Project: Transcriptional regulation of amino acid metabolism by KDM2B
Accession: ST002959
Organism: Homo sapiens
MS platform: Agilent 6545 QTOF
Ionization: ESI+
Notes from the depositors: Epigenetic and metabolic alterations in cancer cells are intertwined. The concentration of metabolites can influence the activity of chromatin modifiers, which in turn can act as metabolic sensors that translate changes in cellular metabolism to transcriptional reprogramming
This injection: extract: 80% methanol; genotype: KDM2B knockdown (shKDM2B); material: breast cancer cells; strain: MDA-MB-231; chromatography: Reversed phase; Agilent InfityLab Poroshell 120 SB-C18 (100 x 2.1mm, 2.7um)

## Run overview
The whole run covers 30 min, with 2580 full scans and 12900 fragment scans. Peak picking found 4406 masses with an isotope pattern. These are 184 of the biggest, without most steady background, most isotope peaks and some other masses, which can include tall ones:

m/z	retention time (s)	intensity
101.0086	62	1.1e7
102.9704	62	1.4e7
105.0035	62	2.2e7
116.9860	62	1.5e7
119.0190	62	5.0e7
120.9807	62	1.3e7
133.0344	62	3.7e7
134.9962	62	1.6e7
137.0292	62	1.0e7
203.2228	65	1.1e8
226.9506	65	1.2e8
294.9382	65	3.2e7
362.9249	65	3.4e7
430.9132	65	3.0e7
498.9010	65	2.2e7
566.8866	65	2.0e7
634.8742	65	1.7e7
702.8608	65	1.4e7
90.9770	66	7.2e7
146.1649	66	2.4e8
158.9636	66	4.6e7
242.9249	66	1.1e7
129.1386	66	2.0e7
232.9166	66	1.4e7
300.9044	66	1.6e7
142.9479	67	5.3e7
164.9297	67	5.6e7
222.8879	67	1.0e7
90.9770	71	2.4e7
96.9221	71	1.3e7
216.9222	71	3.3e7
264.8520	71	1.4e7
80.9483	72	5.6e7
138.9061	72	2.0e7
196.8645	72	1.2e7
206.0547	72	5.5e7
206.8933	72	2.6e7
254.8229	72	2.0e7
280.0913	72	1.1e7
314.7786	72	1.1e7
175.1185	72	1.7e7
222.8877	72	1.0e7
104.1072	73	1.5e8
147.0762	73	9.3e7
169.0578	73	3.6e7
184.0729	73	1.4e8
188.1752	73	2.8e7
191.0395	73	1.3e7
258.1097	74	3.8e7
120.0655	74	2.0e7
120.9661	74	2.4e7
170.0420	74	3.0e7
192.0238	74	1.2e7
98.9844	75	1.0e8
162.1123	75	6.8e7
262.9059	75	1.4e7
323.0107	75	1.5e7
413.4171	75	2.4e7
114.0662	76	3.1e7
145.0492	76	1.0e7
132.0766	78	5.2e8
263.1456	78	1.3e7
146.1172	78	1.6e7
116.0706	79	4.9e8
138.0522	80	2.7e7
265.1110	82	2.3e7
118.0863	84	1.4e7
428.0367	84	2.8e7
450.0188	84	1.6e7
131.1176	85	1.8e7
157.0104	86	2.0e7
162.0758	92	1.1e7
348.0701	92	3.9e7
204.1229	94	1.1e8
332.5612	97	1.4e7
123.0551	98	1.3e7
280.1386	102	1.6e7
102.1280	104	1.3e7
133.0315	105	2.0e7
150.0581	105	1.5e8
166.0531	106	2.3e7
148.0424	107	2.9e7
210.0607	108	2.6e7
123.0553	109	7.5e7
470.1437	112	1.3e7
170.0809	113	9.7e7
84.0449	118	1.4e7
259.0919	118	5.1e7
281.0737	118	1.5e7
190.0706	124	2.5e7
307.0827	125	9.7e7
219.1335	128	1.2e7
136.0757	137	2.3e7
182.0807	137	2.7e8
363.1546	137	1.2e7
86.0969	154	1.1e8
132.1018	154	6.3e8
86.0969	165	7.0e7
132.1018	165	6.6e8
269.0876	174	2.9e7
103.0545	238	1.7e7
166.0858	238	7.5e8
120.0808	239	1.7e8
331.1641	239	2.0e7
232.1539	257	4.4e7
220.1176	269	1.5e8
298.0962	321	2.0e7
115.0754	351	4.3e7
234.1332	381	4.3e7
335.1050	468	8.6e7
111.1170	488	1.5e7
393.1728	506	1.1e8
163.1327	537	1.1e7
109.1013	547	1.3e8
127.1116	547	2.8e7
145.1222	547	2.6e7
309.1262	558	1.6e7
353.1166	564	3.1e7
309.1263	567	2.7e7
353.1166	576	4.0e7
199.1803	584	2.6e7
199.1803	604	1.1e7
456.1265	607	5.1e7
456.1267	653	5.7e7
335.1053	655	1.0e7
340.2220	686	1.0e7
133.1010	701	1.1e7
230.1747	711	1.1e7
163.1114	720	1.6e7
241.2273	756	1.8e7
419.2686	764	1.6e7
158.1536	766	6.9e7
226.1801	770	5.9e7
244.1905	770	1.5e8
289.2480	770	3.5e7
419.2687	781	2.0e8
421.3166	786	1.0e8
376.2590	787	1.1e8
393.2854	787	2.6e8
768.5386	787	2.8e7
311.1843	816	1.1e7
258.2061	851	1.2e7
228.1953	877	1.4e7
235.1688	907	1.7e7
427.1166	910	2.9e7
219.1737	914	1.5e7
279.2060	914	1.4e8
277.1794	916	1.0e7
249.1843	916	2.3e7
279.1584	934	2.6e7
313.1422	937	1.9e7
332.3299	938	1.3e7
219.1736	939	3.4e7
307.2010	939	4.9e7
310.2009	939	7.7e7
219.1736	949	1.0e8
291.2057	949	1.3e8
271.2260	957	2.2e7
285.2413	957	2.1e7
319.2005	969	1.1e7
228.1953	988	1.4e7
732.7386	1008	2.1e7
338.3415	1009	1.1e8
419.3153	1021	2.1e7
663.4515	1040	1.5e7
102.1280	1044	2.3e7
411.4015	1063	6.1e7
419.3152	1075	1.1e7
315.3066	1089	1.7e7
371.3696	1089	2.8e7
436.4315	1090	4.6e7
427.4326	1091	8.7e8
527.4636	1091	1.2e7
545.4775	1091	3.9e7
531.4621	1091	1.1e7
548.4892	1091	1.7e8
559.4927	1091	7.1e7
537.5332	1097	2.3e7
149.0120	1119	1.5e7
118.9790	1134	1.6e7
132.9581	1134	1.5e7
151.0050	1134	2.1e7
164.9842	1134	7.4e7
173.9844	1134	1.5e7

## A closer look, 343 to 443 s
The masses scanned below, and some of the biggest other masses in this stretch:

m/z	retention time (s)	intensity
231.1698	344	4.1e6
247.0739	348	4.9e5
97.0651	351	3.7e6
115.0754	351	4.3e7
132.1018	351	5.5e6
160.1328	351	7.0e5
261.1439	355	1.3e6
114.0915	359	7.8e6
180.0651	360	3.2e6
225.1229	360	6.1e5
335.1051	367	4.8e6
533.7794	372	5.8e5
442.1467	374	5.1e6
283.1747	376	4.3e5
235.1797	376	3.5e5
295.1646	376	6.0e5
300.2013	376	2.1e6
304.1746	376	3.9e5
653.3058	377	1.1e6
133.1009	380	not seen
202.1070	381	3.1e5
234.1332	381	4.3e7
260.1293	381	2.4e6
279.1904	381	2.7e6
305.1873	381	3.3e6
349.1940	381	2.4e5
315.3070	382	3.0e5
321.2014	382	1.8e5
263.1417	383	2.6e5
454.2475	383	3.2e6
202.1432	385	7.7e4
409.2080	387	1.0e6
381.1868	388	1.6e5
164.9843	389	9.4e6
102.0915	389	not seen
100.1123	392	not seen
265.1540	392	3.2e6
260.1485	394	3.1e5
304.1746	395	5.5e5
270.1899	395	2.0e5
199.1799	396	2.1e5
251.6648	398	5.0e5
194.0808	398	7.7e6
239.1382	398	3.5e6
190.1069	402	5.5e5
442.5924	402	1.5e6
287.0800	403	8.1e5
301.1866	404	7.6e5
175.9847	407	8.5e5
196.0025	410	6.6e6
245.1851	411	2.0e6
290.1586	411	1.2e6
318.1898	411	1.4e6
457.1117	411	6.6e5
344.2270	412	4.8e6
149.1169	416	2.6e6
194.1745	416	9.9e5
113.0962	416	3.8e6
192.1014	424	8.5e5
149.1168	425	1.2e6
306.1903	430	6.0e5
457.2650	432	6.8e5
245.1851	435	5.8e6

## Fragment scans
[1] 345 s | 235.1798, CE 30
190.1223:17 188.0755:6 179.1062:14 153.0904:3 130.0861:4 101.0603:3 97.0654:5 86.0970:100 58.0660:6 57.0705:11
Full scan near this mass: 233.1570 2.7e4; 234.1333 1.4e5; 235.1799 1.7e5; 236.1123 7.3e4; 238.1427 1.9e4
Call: C14H23N2O+; most likely C14H22N2O as [M+H]+. No structure assigned.
Assigned peaks: 97.0654 C6H9O+; 86.0970 C5H12N+; 58.0660 C3H8N+; 57.0705 C4H9+

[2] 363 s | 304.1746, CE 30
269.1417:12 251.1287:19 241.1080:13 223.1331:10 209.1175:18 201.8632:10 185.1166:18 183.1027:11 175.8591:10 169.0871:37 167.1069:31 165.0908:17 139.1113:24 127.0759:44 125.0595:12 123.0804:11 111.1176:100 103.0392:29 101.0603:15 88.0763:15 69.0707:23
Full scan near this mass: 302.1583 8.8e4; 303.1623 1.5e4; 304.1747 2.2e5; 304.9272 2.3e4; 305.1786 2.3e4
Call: C14H26NO6+; most likely C14H22O6 as [M+NH4]+. No structure assigned.
Assigned peaks: 251.1287 C14H19O4+ (loss of 2 H2O + NH3); 241.1080 C12H17O5+; 223.1331 C13H19O3+; 209.1175 C12H17O3+; 183.1027 C10H15O3+; 169.0871 C9H13O3+; 167.1069 C10H15O2+; 165.0908 C10H13O2+; 139.1113 C9H15O+; 127.0759 C7H11O2+; 125.0595 C7H9O2+; 123.0804 C8H11O+; 111.1176 C8H15+; 103.0392 C4H7O3+; 101.0603 C5H9O2+; 69.0707 C5H9+

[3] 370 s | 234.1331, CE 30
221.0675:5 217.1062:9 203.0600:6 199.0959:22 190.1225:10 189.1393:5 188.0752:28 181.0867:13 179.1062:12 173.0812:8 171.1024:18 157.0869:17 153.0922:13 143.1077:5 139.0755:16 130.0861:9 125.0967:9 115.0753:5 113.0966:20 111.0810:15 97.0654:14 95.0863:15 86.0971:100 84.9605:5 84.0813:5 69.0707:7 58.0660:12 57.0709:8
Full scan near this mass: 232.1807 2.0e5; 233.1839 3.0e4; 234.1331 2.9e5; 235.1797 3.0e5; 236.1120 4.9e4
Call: Composition C10H20NO5+; not identified further.
Assigned peaks: 181.0867 C10H13O3+ (loss of 2 H2O + NH3); 173.0812 C8H13O4+ (loss of C2H7NO); 171.1024 C9H15O3+ (loss of CH5NO2); 157.0869 C8H13O3+ (loss of C2H7NO2); 153.0922 C9H13O2+; 143.1077 C8H15O2+ (loss of C2H5NO3); 139.0755 C8H11O2+; 125.0967 C8H13O+; 115.0753 C6H11O2+; 113.0966 C7H13O+; 111.0810 C7H11O+; 97.0654 C6H9O+; 95.0863 C7H11+; 69.0707 C5H9+; 57.0709 C4H9+

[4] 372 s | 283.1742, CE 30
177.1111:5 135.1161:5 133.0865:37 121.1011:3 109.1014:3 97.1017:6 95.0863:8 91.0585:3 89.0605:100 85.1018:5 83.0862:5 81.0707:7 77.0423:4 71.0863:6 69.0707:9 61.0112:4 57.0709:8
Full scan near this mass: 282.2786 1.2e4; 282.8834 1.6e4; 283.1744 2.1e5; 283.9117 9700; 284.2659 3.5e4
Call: [M+H]+ of C12H26O7: Hexaethylene glycol, OCCOCCOCCOCCOCCOCCO.
Assigned peaks: 133.0865 C6H13O3+ from *CCOCCOCCO; 97.1017 C7H13+; 95.0863 C7H11+; 89.0605 C4H9O2+ from *CCOCCO; 85.1018 C6H13+; 83.0862 C6H11+; 81.0707 C6H9+; 71.0863 C5H11+; 69.0707 C5H9+; 57.0709 C4H9+
Ranked candidates for C12H26O7 [M+H]+: Hexaethylene glycol, OCCOCCOCCOCCOCCOCCO (92%); none of these (8%)

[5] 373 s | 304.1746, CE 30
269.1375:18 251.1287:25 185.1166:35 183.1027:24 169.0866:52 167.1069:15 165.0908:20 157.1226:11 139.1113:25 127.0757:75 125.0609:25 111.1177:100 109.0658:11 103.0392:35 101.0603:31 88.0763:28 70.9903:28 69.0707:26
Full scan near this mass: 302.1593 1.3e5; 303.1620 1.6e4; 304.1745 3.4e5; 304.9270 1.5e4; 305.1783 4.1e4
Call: Composition C14H26NO6+; not identified further.
Assigned peaks: 251.1287 C14H19O4+ (loss of 2 H2O + NH3); 183.1027 C10H15O3+; 169.0866 C9H13O3+; 167.1069 C10H15O2+; 165.0908 C10H13O2+; 157.1226 C9H17O2+; 139.1113 C9H15O+; 127.0757 C7H11O2+; 125.0609 C7H9O2+; 111.1177 C8H15+; 109.0658 C7H9O+; 103.0392 C4H7O3+; 101.0603 C5H9O2+; 69.0707 C5H9+

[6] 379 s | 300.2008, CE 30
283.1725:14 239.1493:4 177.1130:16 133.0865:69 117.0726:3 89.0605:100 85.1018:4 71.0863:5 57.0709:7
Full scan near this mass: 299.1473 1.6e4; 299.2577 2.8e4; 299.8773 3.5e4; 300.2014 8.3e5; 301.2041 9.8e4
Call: Comes out with scan 4, and the two masses fit one molecule, C12H26O7, as [M+H]+ there and [M+NH4]+ here. [M+NH4]+ of C12H26O7: Hexaethylene glycol, OCCOCCOCCOCCOCCOCCO.
Assigned peaks: 133.0865 C6H13O3+ from *CCOCCOCCO; 89.0605 C4H9O2+ from *CCOCCO; 71.0863 C5H11+; 57.0709 C4H9+
Ranked candidates for C12H26O7 [M+NH4]+: Hexaethylene glycol, OCCOCCOCCOCCOCCOCCO (92%); none of these (8%)

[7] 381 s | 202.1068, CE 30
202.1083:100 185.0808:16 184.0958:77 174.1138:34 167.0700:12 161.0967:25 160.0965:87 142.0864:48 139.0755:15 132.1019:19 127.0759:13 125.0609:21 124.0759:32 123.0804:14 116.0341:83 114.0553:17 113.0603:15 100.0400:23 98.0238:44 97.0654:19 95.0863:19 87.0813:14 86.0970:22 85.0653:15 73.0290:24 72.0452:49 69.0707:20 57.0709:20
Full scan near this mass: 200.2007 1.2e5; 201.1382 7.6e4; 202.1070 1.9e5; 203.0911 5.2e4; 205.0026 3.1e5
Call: Likely pantothenic acid, CC(C)(CO)C(O)C(=O)NCCC(=O)O or a close isomer (C9H17NO5, [M+H-H2O]+).
Assigned peaks: 202.1083 precursor; 185.0808 C9H13O4+ (loss of NH3); 174.1138 C8H16NO3+ (loss of CO); 167.0700 C9H11O3+ (loss of H2O + NH3); 160.0965 C7H14NO3+ (loss of C2H2O); 142.0864 C7H12NO2+ (loss of C2H4O2); 139.0755 C8H11O2+ (loss of CH5NO2); 132.1019 C6H14NO2+ (loss of C3H2O2); 127.0759 C7H11O2+ (loss of C2H5NO2); 125.0609 C7H9O2+ (loss of C2H7NO2); 124.0759 C7H10NO+ (loss of C2H6O3); 123.0804 C8H11O+ (loss of CH5NO3); 116.0341 C4H6NO3+ (loss of C5H10O); 114.0553 C5H8NO2+ (loss of C4H8O2); 113.0603 C6H9O2+ (loss of C3H7NO2); 100.0400 C4H6NO2+; 98.0238 C4H4NO2+; 97.0654 C6H9O+; 95.0863 C7H11+; 87.0813 C5H11O+; 86.0970 C5H12N+; 85.0653 C5H9O+; 73.0290 C3H5O2+; 72.0452 C3H6NO+; 69.0707 C5H9+; 57.0709 C4H9+
Ranked candidates for C9H17NO5 [M+H-H2O]+: pantothenic acid, CC(C)(CO)C(O)C(=O)NCCC(=O)O (45%); none of these (55%)

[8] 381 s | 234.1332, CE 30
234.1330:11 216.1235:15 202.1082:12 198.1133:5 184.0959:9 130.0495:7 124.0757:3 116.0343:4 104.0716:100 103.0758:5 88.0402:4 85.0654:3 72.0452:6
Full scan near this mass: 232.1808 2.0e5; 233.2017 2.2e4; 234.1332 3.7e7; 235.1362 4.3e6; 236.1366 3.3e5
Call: Tentatively Methyl pantothenate, COC(=O)CCNC(=O)C(O)C(C)(C)CO (C10H19NO5, [M+H]+). Likely class: Carboxylic acids and derivatives.
Assigned peaks: 234.1330 precursor; 216.1235 C10H18NO4+ (loss of H2O); 202.1082 C9H16NO4+ (loss of CH4O); 198.1133 C10H16NO3+ (loss of 2 H2O); 130.0495 C5H8NO3+; 116.0343 C4H6NO3+; 104.0716 C4H10NO2+; 103.0758 C5H11O2+; 88.0402 C3H6NO2+; 72.0452 C3H6NO+
Ranked candidates for C10H19NO5 [M+H]+: Methyl pantothenate, COC(=O)CCNC(=O)C(O)C(C)(C)CO (65%); none of these (35%)

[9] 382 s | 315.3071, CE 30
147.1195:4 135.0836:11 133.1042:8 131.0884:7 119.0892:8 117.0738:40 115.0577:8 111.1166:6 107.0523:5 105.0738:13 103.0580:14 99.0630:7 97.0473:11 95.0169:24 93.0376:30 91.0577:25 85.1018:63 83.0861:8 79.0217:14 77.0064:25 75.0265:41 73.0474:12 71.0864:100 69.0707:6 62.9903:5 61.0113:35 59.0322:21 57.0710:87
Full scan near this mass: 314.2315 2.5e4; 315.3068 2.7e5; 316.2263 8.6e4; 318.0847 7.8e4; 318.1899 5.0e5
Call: Small ions: 85.1018 C6H13+, 83.0861 C6H11+, 71.0864 C5H11+, 69.0707 C5H9+. No formula scored well. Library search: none.

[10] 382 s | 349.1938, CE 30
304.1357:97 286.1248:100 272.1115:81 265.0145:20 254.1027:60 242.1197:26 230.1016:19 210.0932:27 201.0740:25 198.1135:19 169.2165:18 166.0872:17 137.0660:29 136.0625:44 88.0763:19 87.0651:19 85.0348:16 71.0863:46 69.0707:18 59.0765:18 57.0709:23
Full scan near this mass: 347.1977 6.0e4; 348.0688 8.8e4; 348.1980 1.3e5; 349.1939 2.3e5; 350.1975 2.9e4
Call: Small ions: 166.0872 C9H12NO2+, 136.0625 C5H6N5+, 88.0763 C4H10NO+, 71.0863 C5H11+, 69.0707 C5H9+. Often a marker: 136.0625 (protonated adenine); isomers are possible. No formula scored well. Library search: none.

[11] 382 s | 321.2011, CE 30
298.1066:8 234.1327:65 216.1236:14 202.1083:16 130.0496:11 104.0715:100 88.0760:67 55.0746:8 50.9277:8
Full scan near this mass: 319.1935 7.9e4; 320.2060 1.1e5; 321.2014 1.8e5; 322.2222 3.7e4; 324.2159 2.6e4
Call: C14H29N2O6+; most likely C14H28N2O6 as [M+H]+. No structure assigned.
Assigned peaks: 216.1236 C10H18NO4+; 202.1083 C9H16NO4+; 130.0496 C5H8NO3+; 104.0715 C4H10NO2+; 88.0760 C4H10NO+
Ranked candidates for C14H28N2O6 [M+H]+: N,N,N`,N`-Tetrakis(2-hydroxyethyl)hexanediamide, O=C(CCCCC(=O)N(CCO)CCO)N(CCO)CCO (12%); bis[2-(2-hydroxyethylamino)ethyl] hexanedioate, O=C(CCCCC(=O)OCCNCCO)OCCNCCO (5%); none of these (83%)

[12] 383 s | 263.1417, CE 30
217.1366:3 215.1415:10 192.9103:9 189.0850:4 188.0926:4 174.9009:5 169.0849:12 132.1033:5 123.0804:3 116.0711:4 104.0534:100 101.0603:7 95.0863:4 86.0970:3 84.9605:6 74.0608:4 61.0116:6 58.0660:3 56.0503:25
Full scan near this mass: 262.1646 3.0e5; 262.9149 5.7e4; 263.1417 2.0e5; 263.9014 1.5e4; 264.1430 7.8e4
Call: Small ions: 101.0603 C5H9O2+. No formula scored well. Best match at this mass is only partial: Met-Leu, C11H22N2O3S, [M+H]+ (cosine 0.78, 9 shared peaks).

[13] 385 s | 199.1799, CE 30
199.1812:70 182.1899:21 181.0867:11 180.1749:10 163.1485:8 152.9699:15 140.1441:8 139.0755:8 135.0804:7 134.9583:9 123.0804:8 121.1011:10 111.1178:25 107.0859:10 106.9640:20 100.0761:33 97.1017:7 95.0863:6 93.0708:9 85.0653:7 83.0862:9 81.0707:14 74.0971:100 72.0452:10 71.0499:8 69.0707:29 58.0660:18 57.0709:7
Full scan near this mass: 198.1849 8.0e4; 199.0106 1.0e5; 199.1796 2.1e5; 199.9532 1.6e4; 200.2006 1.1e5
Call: C11H23N2O+; most likely C11H22N2O as [M+H]+. No structure assigned.
Assigned peaks: 199.1812 precursor; 140.1441 C9H18N+ (loss of C2H5NO); 121.1011 C9H13+; 111.1178 C8H15+ (loss of C3H8N2O); 107.0859 C8H11+; 100.0761 C5H10NO+ (loss of C6H13N); 97.1017 C7H13+; 95.0863 C7H11+; 93.0708 C7H9+; 85.0653 C5H9O+; 83.0862 C6H11+; 81.0707 C6H9+; 74.0971 C4H12N+; 72.0452 C3H6NO+; 71.0499 C4H7O+; 69.0707 C5H9+; 58.0660 C3H8N+; 57.0709 C4H9+
Ranked candidates for C11H22N2O [M+H]+: 3-cyclohexyl-1,1-diethylurea, CCN(CC)C(=O)NC1CCCCC1 (16%); none of these (84%)

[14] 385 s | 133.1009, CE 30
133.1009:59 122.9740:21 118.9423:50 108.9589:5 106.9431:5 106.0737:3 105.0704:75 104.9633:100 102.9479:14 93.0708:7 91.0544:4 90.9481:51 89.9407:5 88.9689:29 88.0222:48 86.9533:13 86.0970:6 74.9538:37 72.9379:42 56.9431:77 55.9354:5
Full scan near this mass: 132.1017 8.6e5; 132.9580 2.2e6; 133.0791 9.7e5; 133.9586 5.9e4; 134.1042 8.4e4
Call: Likely inorganic or metal-containing ion.

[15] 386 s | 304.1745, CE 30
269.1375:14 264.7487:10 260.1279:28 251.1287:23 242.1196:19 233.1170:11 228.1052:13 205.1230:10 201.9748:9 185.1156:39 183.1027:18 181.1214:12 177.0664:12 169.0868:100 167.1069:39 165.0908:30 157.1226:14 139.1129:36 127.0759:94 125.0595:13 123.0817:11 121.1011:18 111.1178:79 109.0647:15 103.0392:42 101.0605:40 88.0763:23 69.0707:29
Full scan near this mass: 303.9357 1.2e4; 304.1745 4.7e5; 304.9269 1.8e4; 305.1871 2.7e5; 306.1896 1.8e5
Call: Composition C14H26NO6+; not identified further.
Assigned peaks: 251.1287 C14H19O4+ (loss of 2 H2O + NH3); 205.1230 C13H17O2+; 183.1027 C10H15O3+; 169.0868 C9H13O3+; 167.1069 C10H15O2+; 165.0908 C10H13O2+; 157.1226 C9H17O2+; 139.1129 C9H15O+; 127.0759 C7H11O2+; 125.0595 C7H9O2+; 123.0817 C8H11O+; 121.1011 C9H13+; 111.1178 C8H15+; 109.0647 C7H9O+; 103.0392 C4H7O3+; 101.0605 C5H9O2+; 69.0707 C5H9+

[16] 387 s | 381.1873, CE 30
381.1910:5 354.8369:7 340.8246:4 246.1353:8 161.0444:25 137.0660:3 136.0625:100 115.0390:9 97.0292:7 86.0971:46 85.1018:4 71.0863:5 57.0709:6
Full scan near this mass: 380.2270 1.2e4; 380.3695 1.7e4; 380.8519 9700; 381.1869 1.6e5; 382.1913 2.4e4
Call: C16H25N6O5+; most likely C16H24N6O5 as [M+H]+. No structure assigned.
Assigned peaks: 381.1910 precursor; 161.0444 C6H9O5+; 136.0625 C5H6N5+; 115.0390 C5H7O3+; 97.0292 C5H5O2+; 86.0971 C5H12N+; 85.1018 C6H13+; 71.0863 C5H11+; 57.0709 C4H9+
Ranked candidates for C16H24N6O5 [M+H]+: CC(C)CC(N)C(=O)OC1C(O)C(CO)OC1n1cnc2c(N)ncnc21 (8%); CC(C)CC(N)C(=O)OC1C(CO)OC(n2cnc3c(N)ncnc32)C1O (in silico) (5%); none of these (87%)

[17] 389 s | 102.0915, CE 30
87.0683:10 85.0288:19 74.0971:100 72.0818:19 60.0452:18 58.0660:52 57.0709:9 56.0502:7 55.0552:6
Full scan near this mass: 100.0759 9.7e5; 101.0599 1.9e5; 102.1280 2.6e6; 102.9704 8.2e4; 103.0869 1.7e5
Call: Composition C5H12NO+; not identified further.
Assigned peaks: 74.0971 C4H12N+ (loss of CO); 72.0818 C4H10N+ (loss of CH2O); 60.0452 C2H6NO+ (loss of C3H6); 58.0660 C3H8N+ (loss of C2H4O); 57.0709 C4H9+ (loss of CH3NO); 56.0502 C3H6N+ (loss of C2H6O); 55.0552 C4H7+ (loss of CH5NO)

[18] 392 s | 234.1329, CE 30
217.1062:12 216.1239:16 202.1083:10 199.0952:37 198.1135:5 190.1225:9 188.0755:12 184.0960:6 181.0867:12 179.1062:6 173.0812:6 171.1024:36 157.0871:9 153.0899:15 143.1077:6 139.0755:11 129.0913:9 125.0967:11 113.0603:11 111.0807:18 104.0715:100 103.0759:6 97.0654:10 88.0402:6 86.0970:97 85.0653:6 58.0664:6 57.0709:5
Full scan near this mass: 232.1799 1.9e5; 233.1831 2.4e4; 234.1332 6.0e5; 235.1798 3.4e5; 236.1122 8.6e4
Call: C10H20NO5+; most likely C10H19NO5 as [M+H]+. No structure assigned. Likely class: Carboxylic acids and derivatives.
Assigned peaks: 216.1239 C10H18NO4+ (loss of H2O); 202.1083 C9H16NO4+ (loss of CH4O); 198.1135 C10H16NO3+ (loss of 2 H2O); 181.0867 C10H13O3+ (loss of 2 H2O + NH3); 173.0812 C8H13O4+ (loss of C2H7NO); 171.1024 C9H15O3+ (loss of CH5NO2); 157.0871 C8H13O3+ (loss of C2H7NO2); 143.1077 C8H15O2+ (loss of C2H5NO3); 139.0755 C8H11O2+; 129.0913 C7H13O2+; 125.0967 C8H13O+; 113.0603 C6H9O2+; 111.0807 C7H11O+; 104.0715 C4H10NO2+; 103.0759 C5H11O2+; 97.0654 C6H9O+; 88.0402 C3H6NO2+; 86.0970 C5H12N+; 85.0653 C5H9O+; 57.0709 C4H9+
Ranked candidates for C10H19NO5 [M+H]+: Methyl pantothenate, COC(=O)CCNC(=O)C(O)C(C)(C)CO (49%); 4-aminobutanoyl (2R)-2,4-dihydroxy-3,3-dimethylbutanoate, CC(C)(CO)C(O)C(=O)OC(=O)CCCN (6%); none of these (45%)

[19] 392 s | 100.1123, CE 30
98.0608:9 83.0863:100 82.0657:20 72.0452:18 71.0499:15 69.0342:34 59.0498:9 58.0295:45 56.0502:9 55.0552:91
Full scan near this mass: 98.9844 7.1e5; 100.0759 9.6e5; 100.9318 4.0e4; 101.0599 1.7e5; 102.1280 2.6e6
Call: Composition C6H14N+; not identified further.
Assigned peaks: 83.0863 C6H11+ (loss of NH3); 56.0502 C3H6N+ (loss of C3H8); 55.0552 C4H7+ (loss of C2H7N)

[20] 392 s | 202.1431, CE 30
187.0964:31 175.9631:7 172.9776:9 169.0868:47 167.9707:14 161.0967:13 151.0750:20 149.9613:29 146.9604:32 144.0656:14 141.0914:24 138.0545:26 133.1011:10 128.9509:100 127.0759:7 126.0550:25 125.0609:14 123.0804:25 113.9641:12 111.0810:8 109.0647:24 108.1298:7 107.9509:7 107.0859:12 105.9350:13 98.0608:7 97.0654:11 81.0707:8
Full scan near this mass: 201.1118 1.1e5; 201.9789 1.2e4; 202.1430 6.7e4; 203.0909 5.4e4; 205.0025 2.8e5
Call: C10H20NO3+; most likely C10H16O3 as [M+NH4]+. No structure assigned. Some main peaks are unassigned, so the spectrum may be mixed.

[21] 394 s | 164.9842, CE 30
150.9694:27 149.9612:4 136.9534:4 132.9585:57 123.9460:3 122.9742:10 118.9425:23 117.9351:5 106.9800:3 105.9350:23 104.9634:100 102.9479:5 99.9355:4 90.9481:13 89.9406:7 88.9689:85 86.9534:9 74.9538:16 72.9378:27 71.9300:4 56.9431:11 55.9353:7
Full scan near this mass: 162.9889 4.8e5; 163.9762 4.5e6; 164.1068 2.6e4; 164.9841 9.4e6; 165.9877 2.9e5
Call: Likely inorganic or metal-containing ion.

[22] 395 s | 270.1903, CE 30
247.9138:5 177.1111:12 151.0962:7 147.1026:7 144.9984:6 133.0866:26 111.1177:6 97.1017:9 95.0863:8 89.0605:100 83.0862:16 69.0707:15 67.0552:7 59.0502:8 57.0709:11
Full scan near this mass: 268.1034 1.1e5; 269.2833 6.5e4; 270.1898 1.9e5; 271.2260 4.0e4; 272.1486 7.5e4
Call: Tentatively 2,5,8,11,14-Pentaoxahexadecan-16-ol, COCCOCCOCCOCCOCCO (C11H24O6, [M+NH4]+).
Assigned peaks: 151.0962 C6H15O4+; 147.1026 C7H15O3+; 133.0866 C6H13O3+; 111.1177 C8H15+; 97.1017 C7H13+; 95.0863 C7H11+; 89.0605 C4H9O2+; 83.0862 C6H11+; 69.0707 C5H9+; 67.0552 C5H7+; 59.0502 C3H7O+; 57.0709 C4H9+
Ranked candidates for C11H24O6 [M+NH4]+: 2,5,8,11,14-Pentaoxahexadecan-16-ol, COCCOCCOCCOCCOCCO (58%); none of these (42%)

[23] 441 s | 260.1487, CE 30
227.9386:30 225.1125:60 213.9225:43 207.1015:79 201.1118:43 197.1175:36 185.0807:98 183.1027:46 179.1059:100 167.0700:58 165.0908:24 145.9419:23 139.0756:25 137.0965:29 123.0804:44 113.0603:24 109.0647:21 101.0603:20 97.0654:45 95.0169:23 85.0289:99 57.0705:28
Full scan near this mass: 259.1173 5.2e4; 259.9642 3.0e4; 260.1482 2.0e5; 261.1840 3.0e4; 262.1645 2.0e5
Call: C12H22NO5+; most likely C12H18O5 as [M+NH4]+. No structure assigned.
Assigned peaks: 225.1125 C12H17O4+ (loss of H2O + NH3); 207.1015 C12H15O3+ (loss of 2 H2O + NH3); 201.1118 C10H17O4+ (loss of C2H5NO); 197.1175 C11H17O3+ (loss of CH5NO2); 185.0807 C9H13O4+ (loss of C3H9NO); 183.1027 C10H15O3+ (loss of C2H7NO2); 167.0700 C9H11O3+; 165.0908 C10H13O2+; 139.0756 C8H11O2+; 137.0965 C9H13O+; 123.0804 C8H11O+; 113.0603 C6H9O2+; 109.0647 C7H9O+; 101.0603 C5H9O2+; 97.0654 C6H9O+; 85.0289 C4H5O2+; 57.0705 C4H9+

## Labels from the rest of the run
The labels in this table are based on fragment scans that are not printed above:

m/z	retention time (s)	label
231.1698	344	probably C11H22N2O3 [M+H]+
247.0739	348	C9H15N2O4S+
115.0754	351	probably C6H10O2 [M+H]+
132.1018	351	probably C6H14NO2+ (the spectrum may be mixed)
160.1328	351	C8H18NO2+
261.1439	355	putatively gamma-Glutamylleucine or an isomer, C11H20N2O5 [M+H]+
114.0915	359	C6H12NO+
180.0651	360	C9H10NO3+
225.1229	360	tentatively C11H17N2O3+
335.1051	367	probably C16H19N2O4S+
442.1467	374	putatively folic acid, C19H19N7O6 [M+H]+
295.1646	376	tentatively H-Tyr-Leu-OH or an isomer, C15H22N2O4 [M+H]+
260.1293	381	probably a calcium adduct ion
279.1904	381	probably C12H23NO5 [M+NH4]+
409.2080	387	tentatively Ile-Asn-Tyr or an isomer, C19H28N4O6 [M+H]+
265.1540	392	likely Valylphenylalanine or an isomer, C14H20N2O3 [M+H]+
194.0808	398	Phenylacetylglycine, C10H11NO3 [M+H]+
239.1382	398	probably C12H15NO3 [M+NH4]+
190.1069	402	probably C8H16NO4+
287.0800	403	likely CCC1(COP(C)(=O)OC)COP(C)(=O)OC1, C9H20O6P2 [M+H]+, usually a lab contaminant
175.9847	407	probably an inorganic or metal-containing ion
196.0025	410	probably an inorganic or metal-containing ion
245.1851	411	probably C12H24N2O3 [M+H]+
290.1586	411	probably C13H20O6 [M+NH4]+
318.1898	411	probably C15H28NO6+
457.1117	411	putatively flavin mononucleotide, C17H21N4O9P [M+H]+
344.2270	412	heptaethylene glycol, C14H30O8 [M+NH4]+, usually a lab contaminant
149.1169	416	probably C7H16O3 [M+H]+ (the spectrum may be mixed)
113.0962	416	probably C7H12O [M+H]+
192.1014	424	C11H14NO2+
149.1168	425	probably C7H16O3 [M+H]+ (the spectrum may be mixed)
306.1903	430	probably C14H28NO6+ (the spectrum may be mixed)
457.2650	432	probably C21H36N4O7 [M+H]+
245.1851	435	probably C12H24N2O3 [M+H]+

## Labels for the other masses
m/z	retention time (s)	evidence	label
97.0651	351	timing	probably [M+H-H2O]+ of the molecule that gives 115.0754 (C6H10O2)
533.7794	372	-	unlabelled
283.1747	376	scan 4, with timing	probably [M+H]+ of the molecule that gives 300.2013 (Hexaethylene glycol), usually a lab contaminant
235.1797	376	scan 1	probably C14H22N2O [M+H]+
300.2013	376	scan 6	Hexaethylene glycol, C12H26O7 [M+NH4]+, usually a lab contaminant
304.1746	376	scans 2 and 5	probably C14H22O6 [M+NH4]+
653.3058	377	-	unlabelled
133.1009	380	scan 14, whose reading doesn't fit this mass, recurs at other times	unlabelled (perhaps background, or a peak's tail)
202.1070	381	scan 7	likely pantothenic acid or an isomer, C9H17NO5 [M+H-H2O]+
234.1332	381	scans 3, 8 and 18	tentatively Methyl pantothenate, C10H19NO5 [M+H]+
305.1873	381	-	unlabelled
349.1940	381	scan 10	unlabelled
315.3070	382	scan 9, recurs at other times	unlabelled (perhaps background, or a peak's tail)
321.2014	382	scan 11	probably C14H28N2O6 [M+H]+
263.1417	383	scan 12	unlabelled
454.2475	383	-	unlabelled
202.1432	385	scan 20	probably C10H16O3 [M+NH4]+ (the spectrum may be mixed)
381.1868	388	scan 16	probably C16H24N6O5 [M+H]+
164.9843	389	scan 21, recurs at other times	probably an inorganic or metal-containing ion (perhaps background, or a peak's tail)
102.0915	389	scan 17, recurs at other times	C5H12NO+ (not in the survey scan, so doubtful) (perhaps background, or a peak's tail)
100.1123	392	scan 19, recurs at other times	C6H14N+ (not in the survey scan, so doubtful) (perhaps background, or a peak's tail)
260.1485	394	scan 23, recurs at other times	probably C12H18O5 [M+NH4]+ (perhaps background, or a peak's tail)
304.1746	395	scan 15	C14H26NO6+
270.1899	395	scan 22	tentatively 2,5,8,11,14-Pentaoxahexadecan-16-ol, C11H24O6 [M+NH4]+, usually a lab contaminant
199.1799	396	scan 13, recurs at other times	probably C11H22N2O [M+H]+ (perhaps background, or a peak's tail)
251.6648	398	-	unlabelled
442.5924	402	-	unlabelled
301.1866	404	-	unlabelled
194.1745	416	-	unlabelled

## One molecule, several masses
- At 351 s, 2 masses probably come from one molecule, C6H10O2: 115.0754 [M+H]+ and 97.0651 [M+H-H2O]+.
- At 376 s, 2 masses probably come from one molecule, Hexaethylene glycol (C12H26O7), usually a lab contaminant: 300.2013 [M+NH4]+ and 283.1747 [M+H]+.